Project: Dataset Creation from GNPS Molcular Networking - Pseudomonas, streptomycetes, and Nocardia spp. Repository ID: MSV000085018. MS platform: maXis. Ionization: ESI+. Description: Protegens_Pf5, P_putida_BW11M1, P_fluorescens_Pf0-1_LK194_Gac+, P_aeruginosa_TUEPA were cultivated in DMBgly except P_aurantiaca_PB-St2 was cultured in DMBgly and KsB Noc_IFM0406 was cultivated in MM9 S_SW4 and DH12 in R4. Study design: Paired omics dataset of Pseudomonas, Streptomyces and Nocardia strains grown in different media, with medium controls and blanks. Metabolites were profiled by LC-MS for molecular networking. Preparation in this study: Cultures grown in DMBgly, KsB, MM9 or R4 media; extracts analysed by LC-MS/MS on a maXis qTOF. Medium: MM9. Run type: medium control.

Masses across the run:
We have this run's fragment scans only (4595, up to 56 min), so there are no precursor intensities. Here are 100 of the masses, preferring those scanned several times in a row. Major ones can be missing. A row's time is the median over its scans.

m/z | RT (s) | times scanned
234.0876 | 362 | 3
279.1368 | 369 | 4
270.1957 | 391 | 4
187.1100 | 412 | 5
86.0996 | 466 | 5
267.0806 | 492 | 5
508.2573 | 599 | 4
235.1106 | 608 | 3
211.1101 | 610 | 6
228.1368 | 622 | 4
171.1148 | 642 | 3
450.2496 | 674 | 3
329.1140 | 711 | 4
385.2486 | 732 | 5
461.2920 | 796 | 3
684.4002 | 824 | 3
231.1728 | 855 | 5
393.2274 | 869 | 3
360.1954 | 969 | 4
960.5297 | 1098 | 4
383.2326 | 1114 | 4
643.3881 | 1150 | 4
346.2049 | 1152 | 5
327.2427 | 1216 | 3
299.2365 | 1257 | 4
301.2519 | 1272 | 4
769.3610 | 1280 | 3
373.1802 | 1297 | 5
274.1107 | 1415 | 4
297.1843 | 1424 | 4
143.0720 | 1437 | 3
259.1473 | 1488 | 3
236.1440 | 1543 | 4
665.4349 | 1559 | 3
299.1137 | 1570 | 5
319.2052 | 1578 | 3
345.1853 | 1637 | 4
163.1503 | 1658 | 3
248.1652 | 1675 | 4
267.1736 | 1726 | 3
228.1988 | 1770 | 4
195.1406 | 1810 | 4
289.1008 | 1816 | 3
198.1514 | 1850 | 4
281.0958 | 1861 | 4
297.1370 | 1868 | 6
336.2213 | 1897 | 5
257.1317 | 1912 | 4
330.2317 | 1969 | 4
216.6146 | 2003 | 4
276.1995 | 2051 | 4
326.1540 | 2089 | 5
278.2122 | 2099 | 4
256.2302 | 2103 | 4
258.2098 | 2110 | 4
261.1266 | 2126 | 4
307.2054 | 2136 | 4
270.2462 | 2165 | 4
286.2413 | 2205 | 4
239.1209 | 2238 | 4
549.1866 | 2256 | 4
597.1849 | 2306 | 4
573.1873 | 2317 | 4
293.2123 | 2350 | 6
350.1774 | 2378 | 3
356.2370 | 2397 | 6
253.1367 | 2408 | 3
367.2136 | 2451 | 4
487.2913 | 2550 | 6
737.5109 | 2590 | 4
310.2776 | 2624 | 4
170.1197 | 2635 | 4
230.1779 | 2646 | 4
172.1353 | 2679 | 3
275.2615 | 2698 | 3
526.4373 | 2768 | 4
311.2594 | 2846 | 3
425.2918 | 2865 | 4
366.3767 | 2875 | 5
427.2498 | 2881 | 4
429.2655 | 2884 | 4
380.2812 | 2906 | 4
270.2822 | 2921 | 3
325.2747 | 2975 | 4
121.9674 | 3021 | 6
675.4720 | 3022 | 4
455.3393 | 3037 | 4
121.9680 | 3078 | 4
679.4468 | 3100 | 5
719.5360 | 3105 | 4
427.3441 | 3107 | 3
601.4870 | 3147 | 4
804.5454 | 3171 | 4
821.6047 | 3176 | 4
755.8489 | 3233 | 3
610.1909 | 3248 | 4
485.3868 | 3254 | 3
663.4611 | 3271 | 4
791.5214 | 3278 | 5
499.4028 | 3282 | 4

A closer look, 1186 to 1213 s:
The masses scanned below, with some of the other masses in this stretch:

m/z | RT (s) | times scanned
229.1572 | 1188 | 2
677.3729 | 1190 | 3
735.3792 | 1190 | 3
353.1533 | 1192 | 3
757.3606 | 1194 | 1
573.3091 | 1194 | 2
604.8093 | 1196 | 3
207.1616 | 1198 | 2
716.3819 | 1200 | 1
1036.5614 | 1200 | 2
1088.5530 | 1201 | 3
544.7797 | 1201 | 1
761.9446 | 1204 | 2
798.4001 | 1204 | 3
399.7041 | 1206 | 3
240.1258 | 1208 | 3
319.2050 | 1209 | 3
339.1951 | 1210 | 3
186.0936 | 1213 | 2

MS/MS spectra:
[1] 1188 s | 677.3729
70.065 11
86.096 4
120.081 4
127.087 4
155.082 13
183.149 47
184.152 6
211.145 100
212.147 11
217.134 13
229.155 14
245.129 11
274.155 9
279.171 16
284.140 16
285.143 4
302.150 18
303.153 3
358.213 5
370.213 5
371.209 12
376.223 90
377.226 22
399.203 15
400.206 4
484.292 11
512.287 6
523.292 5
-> Likely formula C36H48N6O7 ([M+H]+, ion C36H49N6O7+). Likely class: Polypeptides.
Peak assignments: 523.292 = C29H39N4O5+; 512.287 = C27H38N5O5+; 484.292 = C26H38N5O4+; 399.203 = C21H27N4O4+; 376.223 = C20H30N3O4+; 371.209 = C20H27N4O3+; 370.213 = C21H28N3O3+; 358.213 = C20H28N3O3+; 302.150 = C16H20N3O3+; 284.140 = C16H18N3O2+; 279.171 = C15H23N2O3+; 274.155 = C15H20N3O2+; 245.129 = C14H17N2O2+; 229.155 = C11H21N2O3+; 217.134 = C13H17N2O+; 211.145 = C11H19N2O2+; 183.149 = C10H19N2O+; 155.082 = C7H11N2O2+; 127.087 = C6H11N2O+; 70.065 = C4H8N+

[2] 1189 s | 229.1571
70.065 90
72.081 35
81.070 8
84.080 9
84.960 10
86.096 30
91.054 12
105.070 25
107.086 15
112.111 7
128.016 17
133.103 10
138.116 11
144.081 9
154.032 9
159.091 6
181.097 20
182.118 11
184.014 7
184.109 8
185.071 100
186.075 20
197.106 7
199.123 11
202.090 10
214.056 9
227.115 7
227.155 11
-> Likely formula C11H20N2O3 ([M+H]+, ion C11H21N2O3+). Likely class: Carboxylic acids and derivatives. A better scan would help confirm this.
Peak assignments: 182.118 = C10H16NO2+ (loss of CH5NO); 181.097 = C9H13N2O2+; 144.081 = C10H10N+; 112.111 = C7H14N+; 107.086 = C8H11+; 105.070 = C8H9+; 91.054 = C7H7+; 86.096 = C5H12N+; 84.080 = C5H10N+; 81.070 = C6H9+; 72.081 = C4H10N+; 70.065 = C4H8N+

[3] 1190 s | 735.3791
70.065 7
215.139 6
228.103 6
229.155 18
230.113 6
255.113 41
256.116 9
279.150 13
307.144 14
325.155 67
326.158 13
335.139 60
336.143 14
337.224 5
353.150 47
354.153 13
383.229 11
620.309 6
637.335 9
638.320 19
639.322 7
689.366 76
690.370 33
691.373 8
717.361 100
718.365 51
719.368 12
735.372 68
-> Losses from the precursor: H2O to 717.361, CH2O2 to 689.366. Small ions: 70.065 C4H8N+.

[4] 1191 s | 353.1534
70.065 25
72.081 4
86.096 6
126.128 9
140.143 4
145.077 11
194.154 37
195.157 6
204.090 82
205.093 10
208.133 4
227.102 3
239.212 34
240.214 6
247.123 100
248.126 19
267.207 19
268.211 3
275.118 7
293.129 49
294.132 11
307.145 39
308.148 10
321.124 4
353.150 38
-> Composition C20H21N2O4+; not identified further. Likely class: Carboxylic acids and derivatives.
Peak assignments: 353.150 = precursor; 321.124 = C19H17N2O3+ (loss of CH4O); 307.145 = C19H19N2O2+ (loss of CH2O2); 293.129 = C18H17N2O2+ (loss of C2H4O2); 275.118 = C18H15N2O+ (loss of C2H6O3); 247.123 = C17H15N2+; 204.090 = C11H12N2O2+•; 145.077 = C9H9N2+; 86.096 = C5H12N+; 70.065 = C4H8N+

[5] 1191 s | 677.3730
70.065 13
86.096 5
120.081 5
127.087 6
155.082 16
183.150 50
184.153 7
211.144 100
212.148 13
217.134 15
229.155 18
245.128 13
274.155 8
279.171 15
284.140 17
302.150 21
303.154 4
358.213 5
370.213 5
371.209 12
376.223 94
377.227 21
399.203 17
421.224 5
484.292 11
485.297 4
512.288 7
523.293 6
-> Likely formula C36H48N6O7 ([M+H]+, ion C36H49N6O7+). Likely class: Polypeptides.
Peak assignments: 523.293 = C29H39N4O5+; 512.288 = C27H38N5O5+; 484.292 = C26H38N5O4+; 399.203 = C21H27N4O4+; 376.223 = C20H30N3O4+; 371.209 = C20H27N4O3+; 370.213 = C21H28N3O3+; 358.213 = C20H28N3O3+; 302.150 = C16H20N3O3+; 284.140 = C16H18N3O2+; 279.171 = C15H23N2O3+; 274.155 = C15H20N3O2+; 245.128 = C14H17N2O2+; 229.155 = C11H21N2O3+; 217.134 = C13H17N2O+; 211.144 = C11H19N2O2+; 183.150 = C10H19N2O+; 155.082 = C7H11N2O2+; 127.087 = C6H11N2O+; 120.081 = C8H10N+; 86.096 = C5H12N+; 70.065 = C4H8N+

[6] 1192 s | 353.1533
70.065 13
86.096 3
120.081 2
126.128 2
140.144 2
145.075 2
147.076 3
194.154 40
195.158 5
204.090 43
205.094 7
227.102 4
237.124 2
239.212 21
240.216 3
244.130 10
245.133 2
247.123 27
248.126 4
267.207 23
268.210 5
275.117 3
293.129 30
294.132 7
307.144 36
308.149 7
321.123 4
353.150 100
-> Likely formula C20H20N2O4 ([M+H]+, ion C20H21N2O4+). Likely class: Carboxylic acids and derivatives.
Peak assignments: 353.150 = precursor; 321.123 = C19H17N2O3+ (loss of CH4O); 307.144 = C19H19N2O2+ (loss of CH2O2); 293.129 = C18H17N2O2+ (loss of C2H4O2); 247.123 = C17H15N2+; 237.124 = C12H17N2O3+; 227.102 = C10H15N2O4+; 204.090 = C11H12N2O2+•; 147.076 = C5H11N2O3+; 145.075 = C9H9N2+; 120.081 = C8H10N+; 86.096 = C5H12N+; 70.065 = C4H8N+

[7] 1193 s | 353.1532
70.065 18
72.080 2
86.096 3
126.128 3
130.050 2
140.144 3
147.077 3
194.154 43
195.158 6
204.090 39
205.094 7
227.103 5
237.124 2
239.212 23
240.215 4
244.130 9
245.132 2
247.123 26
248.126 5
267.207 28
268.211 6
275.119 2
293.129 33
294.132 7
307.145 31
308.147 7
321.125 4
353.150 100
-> Likely formula C20H20N2O4 ([M+H]+, ion C20H21N2O4+). Likely class: Carboxylic acids and derivatives.
Peak assignments: 353.150 = precursor; 321.125 = C19H17N2O3+ (loss of CH4O); 307.145 = C19H19N2O2+ (loss of CH2O2); 293.129 = C18H17N2O2+ (loss of C2H4O2); 275.119 = C18H15N2O+ (loss of C2H6O3); 247.123 = C17H15N2+; 237.124 = C12H17N2O3+; 227.103 = C10H15N2O4+; 204.090 = C11H12N2O2+•; 147.077 = C5H11N2O3+; 130.050 = C5H8NO3+; 86.096 = C5H12N+; 72.080 = C4H10N+; 70.065 = C4H8N+

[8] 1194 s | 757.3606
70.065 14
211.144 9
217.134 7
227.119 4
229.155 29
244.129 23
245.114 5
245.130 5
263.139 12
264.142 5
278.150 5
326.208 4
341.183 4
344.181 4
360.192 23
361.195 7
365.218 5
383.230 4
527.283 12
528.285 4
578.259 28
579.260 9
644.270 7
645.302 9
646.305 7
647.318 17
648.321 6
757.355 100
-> Small ions: 70.065 C4H8N+. Possible markers: 70.065 (proline immonium).

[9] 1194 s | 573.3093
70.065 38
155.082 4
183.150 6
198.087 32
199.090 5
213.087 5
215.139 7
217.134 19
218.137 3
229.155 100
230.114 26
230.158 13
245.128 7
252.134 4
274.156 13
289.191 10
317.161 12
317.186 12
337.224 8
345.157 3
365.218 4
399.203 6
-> Likely formula C28H40N6O7 ([M+H]+, ion C28H41N6O7+).
Peak assignments: 399.203 = C21H27N4O4+; 317.186 = C18H25N2O3+; 317.161 = C16H21N4O3+; 289.191 = C17H25N2O2+; 274.156 = C15H20N3O2+; 245.128 = C14H17N2O2+; 230.114 = C9H16N3O4+; 229.155 = C11H21N2O3+; 217.134 = C13H17N2O+; 215.139 = C10H19N2O3+; 213.087 = C9H13N2O4+; 198.087 = C8H12N3O3+; 183.150 = C10H19N2O+; 70.065 = C4H8N+

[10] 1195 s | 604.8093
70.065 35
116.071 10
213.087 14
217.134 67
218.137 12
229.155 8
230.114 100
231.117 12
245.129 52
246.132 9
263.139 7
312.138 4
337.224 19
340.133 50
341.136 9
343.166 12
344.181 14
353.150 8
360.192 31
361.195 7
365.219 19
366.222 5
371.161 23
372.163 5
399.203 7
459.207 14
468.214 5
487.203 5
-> Small ions: 116.071 C5H10NO2+, 70.065 C4H8N+. Possible markers: 70.065 (proline immonium).

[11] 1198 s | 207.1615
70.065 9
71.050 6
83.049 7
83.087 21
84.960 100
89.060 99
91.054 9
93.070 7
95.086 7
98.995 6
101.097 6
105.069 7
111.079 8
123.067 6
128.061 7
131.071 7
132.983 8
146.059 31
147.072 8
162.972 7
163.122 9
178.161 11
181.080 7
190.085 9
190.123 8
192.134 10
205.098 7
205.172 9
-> Tentative composition C10H23O4+.

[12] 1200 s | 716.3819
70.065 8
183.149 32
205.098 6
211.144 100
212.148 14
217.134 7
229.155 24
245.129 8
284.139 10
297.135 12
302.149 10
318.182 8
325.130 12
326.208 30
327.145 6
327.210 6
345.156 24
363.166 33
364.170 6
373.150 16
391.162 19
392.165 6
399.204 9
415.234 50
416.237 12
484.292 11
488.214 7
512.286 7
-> Formula candidates: C37H54N3O11+, score 0.15. Small ions: 70.065 C4H8N+.

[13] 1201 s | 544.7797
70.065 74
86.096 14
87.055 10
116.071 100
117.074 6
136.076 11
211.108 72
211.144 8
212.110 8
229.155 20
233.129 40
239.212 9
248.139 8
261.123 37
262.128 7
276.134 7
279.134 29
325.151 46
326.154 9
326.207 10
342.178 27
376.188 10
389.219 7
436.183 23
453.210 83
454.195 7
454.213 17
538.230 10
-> Small ions: 136.076 C8H10NO+, 116.071 C5H10NO2+, 87.055 C3H7N2O+, 86.096 C5H12N+, 70.065 C4H8N+. Possible markers: 70.065 (proline immonium).

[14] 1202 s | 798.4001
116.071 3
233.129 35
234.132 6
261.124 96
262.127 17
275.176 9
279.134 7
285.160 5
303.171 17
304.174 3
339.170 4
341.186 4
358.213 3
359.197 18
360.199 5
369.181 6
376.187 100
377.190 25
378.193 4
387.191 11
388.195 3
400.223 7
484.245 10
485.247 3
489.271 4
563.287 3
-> Likely formula C40H55N5O12 ([M+H]+, ion C40H56N5O12+).
Chance of each structure for C40H55N5O12 [M+H]+: CC(C)CC(NC(=O)C(Cc1ccccc1)NCC(=O)C(O)C(O)C(O)CO)C(=O)N1CCCC1C(=O)NC(Cc1ccc(O)cc1)C(=O)N1CCCC1C(=O)O (in silico) 11%; other 89%
Peak assignments: 484.245 = C26H34N3O6+; 400.223 = C22H30N3O4+; 387.191 = C21H27N2O5+; 376.187 = C19H26N3O5+; 369.181 = C21H25N2O4+; 359.197 = C20H27N2O4+; 339.170 = C20H23N2O3+; 303.171 = C17H23N2O3+; 285.160 = C17H21N2O2+; 279.134 = C14H19N2O4+; 275.176 = C16H23N2O2+; 261.124 = C14H17N2O3+; 233.129 = C13H17N2O2+

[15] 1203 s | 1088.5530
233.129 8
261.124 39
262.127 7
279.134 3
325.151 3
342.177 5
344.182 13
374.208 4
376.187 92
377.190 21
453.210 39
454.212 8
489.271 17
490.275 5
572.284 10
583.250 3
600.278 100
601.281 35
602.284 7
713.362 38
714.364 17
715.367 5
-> Tentative composition C53H74N11O14+.
Peak assignments: 261.124 = C14H17N2O3+; 233.129 = C13H17N2O2+

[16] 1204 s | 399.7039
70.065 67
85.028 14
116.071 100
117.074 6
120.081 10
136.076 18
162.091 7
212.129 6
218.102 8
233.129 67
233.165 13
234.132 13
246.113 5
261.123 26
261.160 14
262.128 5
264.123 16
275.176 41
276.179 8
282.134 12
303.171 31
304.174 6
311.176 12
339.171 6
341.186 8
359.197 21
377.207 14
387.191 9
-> Small ions: 136.076 C8H10NO+, 120.081 C8H10N+, 116.071 C5H10NO2+, 85.028 C4H5O2+, 70.065 C4H8N+. Possible markers: 136.076 (tyrosine immonium), 70.065 (proline immonium).

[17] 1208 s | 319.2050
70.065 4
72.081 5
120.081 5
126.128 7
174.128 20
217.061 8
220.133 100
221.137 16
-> Tentative composition C18H27N2O3+.
Peak assignments: 220.133 = C13H18NO2+ (loss of C5H9NO); 174.128 = C12H16N+; 126.128 = C8H16N+; 120.081 = C8H10N+; 72.081 = C4H10N+

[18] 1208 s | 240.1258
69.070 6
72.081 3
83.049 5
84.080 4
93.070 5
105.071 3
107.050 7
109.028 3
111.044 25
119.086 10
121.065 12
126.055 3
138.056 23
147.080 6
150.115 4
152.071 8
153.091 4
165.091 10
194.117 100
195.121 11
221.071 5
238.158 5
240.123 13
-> Composition C12H18NO4+; not identified further. Likely class: Carboxylic acids and derivatives.
Peak assignments: 240.123 = precursor; 194.117 = C11H16NO2+ (loss of CH2O2); 165.091 = C10H13O2+ (loss of C2H5NO2); 152.071 = C8H10NO2+ (loss of C4H8O2); 147.080 = C10H11O+ (loss of C2H7NO3); 138.056 = C7H8NO2+; 121.065 = C8H9O+; 119.086 = C9H11+; 111.044 = C6H7O2+; 107.050 = C7H7O+; 93.070 = C7H9+; 83.049 = C5H7O+; 69.070 = C5H9+

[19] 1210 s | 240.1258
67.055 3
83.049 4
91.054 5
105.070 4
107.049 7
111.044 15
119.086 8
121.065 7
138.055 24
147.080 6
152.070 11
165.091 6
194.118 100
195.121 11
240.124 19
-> Composition C12H18NO4+; not identified further. Likely class: Carboxylic acids and derivatives.
Peak assignments: 240.124 = precursor; 194.118 = C11H16NO2+ (loss of CH2O2); 165.091 = C10H13O2+ (loss of C2H5NO2); 152.070 = C8H10NO2+ (loss of C4H8O2); 147.080 = C10H11O+ (loss of C2H7NO3); 138.055 = C7H8NO2+; 121.065 = C8H9O+; 119.086 = C9H11+; 111.044 = C6H7O2+; 107.049 = C7H7O+; 91.054 = C7H7+; 83.049 = C5H7O+

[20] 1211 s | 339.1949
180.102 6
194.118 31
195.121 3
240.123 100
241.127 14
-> Tentative composition C17H27N2O5+. This spectrum alone may not be enough to confirm it.
Peak assignments: 240.123 = C12H18NO4+ (loss of C5H9NO); 194.118 = C11H16NO2+; 180.102 = C10H14NO2+

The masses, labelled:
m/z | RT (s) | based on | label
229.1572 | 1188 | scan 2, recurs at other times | probably C11H20N2O3 [M+H]+ (perhaps background, or a peak's tail)
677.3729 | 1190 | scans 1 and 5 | probably C36H48N6O7 [M+H]+
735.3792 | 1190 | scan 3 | unassigned
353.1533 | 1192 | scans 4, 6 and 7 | probably C20H20N2O4 [M+H]+
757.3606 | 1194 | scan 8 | unassigned
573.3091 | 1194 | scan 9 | probably C28H40N6O7 [M+H]+
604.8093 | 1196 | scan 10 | unassigned
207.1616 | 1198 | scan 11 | tentatively C10H23O4+
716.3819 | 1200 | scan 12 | unassigned
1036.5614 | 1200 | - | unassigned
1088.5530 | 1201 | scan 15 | tentatively C53H74N11O14+
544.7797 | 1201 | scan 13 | unassigned
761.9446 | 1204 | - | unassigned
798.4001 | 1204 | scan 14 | probably C40H55N5O12 [M+H]+
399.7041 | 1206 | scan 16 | unassigned
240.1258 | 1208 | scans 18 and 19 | C12H18NO4+
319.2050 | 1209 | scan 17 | tentatively C18H27N2O3+
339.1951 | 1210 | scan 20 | tentatively C17H27N2O5+
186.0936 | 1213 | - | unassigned